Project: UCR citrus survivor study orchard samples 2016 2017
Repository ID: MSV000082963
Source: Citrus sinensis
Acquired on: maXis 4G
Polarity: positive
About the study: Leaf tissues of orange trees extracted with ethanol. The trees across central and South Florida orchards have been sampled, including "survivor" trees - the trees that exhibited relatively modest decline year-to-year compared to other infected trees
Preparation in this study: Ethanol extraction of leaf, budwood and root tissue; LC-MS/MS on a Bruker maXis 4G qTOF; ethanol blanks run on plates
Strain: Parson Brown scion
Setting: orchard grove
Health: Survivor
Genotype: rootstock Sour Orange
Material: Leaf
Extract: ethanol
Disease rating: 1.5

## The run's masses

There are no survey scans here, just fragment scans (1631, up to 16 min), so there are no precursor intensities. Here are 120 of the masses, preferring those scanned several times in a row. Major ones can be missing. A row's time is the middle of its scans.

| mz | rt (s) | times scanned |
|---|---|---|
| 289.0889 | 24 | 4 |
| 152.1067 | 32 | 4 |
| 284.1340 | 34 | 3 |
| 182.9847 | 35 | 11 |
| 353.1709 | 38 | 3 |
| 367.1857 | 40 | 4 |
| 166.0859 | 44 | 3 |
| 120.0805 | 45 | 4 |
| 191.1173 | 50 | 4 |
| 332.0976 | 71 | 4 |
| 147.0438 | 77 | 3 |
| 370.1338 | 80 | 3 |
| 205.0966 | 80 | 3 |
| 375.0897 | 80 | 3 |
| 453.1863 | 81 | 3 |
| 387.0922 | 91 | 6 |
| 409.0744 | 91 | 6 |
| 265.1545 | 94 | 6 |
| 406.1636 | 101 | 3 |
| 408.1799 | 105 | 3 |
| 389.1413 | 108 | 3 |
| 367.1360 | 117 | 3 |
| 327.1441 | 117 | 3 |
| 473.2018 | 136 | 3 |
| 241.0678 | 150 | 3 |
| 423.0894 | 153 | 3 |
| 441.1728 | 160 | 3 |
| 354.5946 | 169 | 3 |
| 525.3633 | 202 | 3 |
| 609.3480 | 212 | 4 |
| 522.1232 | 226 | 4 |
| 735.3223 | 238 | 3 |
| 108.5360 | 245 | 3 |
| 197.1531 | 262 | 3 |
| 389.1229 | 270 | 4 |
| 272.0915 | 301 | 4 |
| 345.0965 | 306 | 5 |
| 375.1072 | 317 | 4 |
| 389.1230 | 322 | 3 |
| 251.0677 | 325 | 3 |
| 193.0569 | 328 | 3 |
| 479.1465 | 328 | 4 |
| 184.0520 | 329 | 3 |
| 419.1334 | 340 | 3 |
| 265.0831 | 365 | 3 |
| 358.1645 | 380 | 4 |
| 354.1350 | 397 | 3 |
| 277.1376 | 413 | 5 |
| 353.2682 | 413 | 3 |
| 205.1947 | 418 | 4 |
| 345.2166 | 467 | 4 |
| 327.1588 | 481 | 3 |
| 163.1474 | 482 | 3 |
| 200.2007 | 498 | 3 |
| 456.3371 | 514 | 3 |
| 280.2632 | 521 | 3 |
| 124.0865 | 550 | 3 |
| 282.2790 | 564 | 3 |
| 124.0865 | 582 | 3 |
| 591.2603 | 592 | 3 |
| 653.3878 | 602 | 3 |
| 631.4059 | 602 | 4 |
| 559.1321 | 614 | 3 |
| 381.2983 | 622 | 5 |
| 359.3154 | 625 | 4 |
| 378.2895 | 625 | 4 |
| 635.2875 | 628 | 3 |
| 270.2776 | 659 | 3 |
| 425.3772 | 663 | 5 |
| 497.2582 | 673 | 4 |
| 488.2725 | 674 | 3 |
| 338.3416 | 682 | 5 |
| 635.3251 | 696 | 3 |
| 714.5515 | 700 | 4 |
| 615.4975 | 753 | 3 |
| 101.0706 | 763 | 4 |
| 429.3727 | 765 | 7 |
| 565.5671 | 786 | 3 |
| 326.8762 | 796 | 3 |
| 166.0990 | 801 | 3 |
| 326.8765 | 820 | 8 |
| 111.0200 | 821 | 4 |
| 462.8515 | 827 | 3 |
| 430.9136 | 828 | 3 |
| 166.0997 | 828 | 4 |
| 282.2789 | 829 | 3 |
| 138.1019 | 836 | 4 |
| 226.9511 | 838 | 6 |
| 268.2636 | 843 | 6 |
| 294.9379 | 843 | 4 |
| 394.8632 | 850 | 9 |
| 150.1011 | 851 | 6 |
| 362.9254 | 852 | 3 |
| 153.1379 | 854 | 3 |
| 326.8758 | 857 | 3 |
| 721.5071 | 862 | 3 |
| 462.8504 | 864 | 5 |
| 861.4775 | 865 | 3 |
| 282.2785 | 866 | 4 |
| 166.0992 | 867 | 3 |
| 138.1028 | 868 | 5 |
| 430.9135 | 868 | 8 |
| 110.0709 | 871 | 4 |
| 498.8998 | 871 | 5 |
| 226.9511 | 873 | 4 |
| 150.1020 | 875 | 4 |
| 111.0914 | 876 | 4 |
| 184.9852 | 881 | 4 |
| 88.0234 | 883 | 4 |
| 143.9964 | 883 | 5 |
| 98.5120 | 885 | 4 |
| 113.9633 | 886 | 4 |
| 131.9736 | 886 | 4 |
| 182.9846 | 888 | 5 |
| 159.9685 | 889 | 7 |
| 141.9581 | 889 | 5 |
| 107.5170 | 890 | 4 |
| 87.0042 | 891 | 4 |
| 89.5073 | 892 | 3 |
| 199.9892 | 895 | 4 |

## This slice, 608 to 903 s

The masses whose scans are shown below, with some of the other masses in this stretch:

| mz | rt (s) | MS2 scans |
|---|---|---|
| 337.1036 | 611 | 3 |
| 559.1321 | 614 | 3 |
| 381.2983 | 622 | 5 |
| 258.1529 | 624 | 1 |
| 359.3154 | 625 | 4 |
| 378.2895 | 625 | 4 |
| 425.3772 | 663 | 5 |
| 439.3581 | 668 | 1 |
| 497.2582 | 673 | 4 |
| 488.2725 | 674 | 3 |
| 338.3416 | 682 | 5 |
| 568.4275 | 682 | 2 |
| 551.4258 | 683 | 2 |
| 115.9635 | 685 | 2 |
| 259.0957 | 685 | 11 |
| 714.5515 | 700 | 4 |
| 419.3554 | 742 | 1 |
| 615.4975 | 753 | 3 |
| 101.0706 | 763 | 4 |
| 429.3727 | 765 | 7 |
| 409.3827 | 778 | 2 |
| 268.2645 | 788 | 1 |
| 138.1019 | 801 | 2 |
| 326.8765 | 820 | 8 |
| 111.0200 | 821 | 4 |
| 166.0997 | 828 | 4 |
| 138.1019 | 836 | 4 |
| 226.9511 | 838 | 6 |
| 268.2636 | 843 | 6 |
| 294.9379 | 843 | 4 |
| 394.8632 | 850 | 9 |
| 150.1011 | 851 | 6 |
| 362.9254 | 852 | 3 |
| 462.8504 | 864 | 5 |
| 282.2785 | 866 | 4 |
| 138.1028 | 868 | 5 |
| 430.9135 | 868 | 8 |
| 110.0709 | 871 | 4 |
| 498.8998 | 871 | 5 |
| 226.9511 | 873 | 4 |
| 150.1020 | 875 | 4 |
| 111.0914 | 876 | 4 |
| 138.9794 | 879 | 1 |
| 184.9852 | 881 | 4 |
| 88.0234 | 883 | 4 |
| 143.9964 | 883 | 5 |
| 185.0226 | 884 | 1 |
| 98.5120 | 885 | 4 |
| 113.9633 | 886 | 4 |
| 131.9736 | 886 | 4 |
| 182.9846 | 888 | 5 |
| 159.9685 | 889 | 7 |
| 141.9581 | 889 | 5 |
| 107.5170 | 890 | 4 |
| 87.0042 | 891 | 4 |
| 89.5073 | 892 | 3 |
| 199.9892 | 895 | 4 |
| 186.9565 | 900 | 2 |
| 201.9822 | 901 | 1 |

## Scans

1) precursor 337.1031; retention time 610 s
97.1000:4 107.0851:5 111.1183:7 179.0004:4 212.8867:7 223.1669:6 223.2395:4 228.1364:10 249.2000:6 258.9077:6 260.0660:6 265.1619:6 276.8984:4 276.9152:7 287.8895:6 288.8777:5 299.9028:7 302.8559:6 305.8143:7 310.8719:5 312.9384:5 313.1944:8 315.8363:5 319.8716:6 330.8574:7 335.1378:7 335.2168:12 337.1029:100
Ion formula probably C18H18NaO5+. This scan alone may not settle the call.

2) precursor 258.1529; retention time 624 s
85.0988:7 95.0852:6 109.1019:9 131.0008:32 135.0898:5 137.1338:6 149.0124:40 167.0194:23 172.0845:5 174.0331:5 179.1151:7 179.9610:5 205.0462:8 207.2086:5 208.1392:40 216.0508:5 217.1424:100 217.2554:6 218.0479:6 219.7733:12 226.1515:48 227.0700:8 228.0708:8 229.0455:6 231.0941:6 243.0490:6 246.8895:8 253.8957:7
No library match. Formula: undetermined. Low-mass fragments fit 109.1019 C8H13+, 95.0852 C7H11+.

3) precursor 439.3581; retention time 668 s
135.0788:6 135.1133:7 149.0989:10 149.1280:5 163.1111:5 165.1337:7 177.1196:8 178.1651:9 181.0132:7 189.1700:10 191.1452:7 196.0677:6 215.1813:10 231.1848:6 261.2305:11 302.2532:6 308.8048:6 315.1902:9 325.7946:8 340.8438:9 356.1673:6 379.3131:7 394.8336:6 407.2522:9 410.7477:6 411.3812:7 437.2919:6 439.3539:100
Fragments: 163.1111 C11H15O+, 135.0788 C9H11O+. Ion formula probably C30H47O2+.

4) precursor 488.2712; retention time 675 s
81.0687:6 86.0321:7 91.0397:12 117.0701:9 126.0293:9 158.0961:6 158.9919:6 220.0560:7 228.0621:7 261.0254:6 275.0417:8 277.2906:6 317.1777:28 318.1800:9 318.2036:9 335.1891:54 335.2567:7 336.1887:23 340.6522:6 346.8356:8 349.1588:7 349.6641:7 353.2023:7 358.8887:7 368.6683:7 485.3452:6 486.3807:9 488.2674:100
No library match. Formula: undetermined. Low-mass fragments fit 158.0961 C11H12N+, 117.0701 C9H9+.

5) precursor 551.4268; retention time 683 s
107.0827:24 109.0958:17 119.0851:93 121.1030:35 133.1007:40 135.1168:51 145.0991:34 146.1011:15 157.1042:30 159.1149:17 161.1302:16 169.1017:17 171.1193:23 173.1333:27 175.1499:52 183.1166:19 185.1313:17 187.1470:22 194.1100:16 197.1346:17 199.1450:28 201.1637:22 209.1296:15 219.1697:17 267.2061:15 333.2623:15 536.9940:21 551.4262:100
Assigned ions: 135.1168 C10H15+, 119.0851 C9H11+. Ion formula probably C40H55O+.

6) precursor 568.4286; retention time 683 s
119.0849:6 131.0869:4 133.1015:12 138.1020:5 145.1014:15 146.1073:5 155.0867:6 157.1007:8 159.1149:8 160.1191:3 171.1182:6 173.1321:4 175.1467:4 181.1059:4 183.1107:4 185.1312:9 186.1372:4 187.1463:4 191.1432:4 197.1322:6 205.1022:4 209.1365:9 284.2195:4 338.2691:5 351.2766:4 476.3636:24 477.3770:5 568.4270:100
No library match. Formula: undetermined. Low-mass fragments fit 145.1014 C11H13+, 133.1015 C10H13+.

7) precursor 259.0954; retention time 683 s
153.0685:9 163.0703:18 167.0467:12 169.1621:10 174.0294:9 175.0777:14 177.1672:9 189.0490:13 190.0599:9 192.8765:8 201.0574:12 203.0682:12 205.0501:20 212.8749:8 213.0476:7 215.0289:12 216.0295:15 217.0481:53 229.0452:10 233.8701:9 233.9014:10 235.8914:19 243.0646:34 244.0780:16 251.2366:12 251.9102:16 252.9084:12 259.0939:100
Assigned product ions: 243.0646 C14H11O4+, 217.0481 C12H9O4+, 205.0501 C11H9O4+, 203.0682 C12H11O3+, 153.0685 C12H9+. Ion C15H15O4+, likely [M+H]+ of C15H14O4; structure open.

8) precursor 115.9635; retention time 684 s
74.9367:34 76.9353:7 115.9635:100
Reads as inorganic or metal-containing ion. This scan alone may not settle the call. (p = 0.77)

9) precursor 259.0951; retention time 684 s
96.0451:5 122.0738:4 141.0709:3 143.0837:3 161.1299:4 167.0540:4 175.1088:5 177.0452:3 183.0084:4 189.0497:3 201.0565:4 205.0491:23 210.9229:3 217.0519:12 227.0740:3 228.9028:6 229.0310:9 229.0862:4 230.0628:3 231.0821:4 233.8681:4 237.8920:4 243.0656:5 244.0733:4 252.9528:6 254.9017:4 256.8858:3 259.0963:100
The ion is C15H15O4+. This scan alone may not settle the call.

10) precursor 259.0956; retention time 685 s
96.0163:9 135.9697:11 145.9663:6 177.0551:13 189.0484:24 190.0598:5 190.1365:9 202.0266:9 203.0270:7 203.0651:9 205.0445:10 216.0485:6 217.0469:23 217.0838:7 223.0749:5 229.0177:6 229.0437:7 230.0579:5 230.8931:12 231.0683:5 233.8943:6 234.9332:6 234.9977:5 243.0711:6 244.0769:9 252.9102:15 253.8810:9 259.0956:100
Ion formula probably C15H15O4+.

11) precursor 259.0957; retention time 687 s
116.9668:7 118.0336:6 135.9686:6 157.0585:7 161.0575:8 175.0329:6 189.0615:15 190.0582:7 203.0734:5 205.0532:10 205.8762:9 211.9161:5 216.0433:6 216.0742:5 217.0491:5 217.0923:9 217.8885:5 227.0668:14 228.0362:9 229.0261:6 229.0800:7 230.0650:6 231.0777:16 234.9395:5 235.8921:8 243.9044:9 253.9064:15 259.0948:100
The ion is C15H15O4+. This scan alone may not settle the call.

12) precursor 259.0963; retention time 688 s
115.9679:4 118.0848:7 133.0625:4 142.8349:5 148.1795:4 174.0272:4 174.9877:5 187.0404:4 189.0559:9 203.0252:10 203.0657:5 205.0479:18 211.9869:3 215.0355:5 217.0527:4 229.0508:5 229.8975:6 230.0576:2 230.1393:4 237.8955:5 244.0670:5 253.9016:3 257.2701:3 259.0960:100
Fragments: 205.0479 C11H9O4+, 189.0559 C11H9O3+. Ion C15H15O4+, likely [M+H]+ of C15H14O4; structure open.

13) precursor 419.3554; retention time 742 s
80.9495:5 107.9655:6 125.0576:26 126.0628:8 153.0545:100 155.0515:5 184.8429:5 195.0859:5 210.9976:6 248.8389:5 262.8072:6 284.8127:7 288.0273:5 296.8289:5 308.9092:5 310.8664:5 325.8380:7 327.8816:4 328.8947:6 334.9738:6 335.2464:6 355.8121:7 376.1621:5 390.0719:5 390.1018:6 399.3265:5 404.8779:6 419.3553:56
Ion formula probably C27H47O3+. This scan alone may not settle the call. (p = 0.72)

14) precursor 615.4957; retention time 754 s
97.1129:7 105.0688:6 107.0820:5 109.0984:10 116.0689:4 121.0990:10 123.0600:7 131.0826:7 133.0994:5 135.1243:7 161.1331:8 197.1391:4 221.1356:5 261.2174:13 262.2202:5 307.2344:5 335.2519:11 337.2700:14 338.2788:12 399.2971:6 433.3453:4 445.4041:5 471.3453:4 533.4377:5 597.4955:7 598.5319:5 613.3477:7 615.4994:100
The ion is C39H67O5+. This scan alone may not settle the call.

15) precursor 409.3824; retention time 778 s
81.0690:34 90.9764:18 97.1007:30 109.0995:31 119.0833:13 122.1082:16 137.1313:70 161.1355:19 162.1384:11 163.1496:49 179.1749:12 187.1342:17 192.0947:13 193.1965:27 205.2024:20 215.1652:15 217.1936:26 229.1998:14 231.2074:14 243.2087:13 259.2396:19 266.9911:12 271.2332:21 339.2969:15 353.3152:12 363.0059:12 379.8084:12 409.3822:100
Assigned ions: 193.1965 C14H25+, 137.1313 C10H17+, 97.1007 C7H13+, 81.0690 C6H9+. Ion formula probably C30H49+.

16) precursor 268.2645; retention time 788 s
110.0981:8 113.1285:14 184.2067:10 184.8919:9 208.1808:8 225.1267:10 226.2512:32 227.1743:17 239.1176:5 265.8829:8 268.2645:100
Ion formula probably C17H34NO+. This scan alone may not settle the call.

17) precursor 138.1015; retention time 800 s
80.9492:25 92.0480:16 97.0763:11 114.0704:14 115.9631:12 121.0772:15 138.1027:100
Ion formula probably C7H12N3+. This scan alone may not settle the call.

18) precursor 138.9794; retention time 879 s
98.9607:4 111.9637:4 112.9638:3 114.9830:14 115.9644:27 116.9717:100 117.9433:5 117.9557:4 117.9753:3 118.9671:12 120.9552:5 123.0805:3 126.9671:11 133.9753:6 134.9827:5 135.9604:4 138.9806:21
Reads as inorganic or metal-containing ion. (p = 0.80)

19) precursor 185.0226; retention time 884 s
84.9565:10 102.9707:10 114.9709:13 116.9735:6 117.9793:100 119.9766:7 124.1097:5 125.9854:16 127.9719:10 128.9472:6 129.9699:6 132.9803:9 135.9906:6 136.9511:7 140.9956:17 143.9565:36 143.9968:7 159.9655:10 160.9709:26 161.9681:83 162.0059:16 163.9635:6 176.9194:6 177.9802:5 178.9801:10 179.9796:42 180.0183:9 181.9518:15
Reads as inorganic or metal-containing ion. (p = 0.80)

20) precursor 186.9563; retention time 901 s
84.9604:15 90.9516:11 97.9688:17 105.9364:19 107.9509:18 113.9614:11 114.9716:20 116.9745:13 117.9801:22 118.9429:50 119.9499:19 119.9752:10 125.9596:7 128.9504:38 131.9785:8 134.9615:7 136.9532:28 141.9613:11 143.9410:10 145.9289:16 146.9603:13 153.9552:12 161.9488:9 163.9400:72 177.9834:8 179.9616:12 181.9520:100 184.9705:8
Reads as inorganic or metal-containing ion. (p = 0.80)

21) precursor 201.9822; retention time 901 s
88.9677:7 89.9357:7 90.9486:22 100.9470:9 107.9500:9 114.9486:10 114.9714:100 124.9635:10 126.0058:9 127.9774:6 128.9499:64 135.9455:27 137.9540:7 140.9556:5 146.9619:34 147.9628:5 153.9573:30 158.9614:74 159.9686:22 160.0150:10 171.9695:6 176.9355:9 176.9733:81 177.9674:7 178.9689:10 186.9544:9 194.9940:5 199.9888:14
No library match. Tentative formulas, best first: C6H4NO5S+, score 0.25.

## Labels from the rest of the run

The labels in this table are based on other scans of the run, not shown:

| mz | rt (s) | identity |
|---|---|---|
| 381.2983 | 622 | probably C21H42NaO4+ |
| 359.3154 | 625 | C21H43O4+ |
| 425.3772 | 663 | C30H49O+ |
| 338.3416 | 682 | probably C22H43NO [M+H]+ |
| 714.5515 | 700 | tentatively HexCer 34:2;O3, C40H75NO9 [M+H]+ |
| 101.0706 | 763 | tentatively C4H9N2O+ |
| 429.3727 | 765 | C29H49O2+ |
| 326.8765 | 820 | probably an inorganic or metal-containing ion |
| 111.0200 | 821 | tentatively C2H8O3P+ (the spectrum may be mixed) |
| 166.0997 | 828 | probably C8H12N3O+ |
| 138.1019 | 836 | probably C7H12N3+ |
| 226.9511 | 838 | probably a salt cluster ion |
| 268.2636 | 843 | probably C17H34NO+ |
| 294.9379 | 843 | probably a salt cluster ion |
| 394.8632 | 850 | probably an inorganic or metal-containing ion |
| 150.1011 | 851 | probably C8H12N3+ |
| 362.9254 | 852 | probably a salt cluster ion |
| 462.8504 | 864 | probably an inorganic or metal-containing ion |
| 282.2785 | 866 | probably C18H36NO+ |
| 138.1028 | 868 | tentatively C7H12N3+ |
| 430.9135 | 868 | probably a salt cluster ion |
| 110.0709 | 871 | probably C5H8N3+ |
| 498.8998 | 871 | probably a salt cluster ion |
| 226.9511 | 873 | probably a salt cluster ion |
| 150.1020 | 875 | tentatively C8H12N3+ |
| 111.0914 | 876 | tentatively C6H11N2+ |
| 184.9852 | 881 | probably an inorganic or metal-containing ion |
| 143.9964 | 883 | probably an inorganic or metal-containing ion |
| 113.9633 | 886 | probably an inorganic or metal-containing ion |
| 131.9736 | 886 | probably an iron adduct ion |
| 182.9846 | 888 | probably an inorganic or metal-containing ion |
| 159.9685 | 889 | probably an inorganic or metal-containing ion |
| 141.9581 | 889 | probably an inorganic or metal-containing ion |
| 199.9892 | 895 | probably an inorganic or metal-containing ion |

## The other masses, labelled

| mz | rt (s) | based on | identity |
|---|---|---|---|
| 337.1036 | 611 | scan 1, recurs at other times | tentatively C18H18NaO5+ (perhaps background, or a peak's tail) |
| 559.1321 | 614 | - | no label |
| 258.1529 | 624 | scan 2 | no label |
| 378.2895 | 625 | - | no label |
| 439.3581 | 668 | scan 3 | tentatively C30H47O2+ |
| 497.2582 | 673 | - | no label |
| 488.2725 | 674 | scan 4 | no label |
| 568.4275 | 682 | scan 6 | no label |
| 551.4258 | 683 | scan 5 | tentatively C40H55O+ |
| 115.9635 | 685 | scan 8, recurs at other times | probably an inorganic or metal-containing ion (perhaps background, or a peak's tail) |
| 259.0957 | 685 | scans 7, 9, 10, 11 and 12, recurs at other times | probably C15H14O4 [M+H]+ (perhaps background, or a peak's tail) |
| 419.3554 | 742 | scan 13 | tentatively C27H47O3+ |
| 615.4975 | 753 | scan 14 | probably C39H67O5+ |
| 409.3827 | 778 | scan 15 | tentatively C30H49+ |
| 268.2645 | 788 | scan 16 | tentatively C17H34NO+ |
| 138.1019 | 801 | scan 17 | tentatively C7H12N3+ |
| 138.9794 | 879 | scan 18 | probably an inorganic or metal-containing ion |
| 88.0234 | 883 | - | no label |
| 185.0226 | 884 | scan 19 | probably an inorganic or metal-containing ion |
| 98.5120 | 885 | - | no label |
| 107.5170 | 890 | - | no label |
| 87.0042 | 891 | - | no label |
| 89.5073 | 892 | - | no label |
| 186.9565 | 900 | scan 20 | probably an inorganic or metal-containing ion |
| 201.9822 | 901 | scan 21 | no label |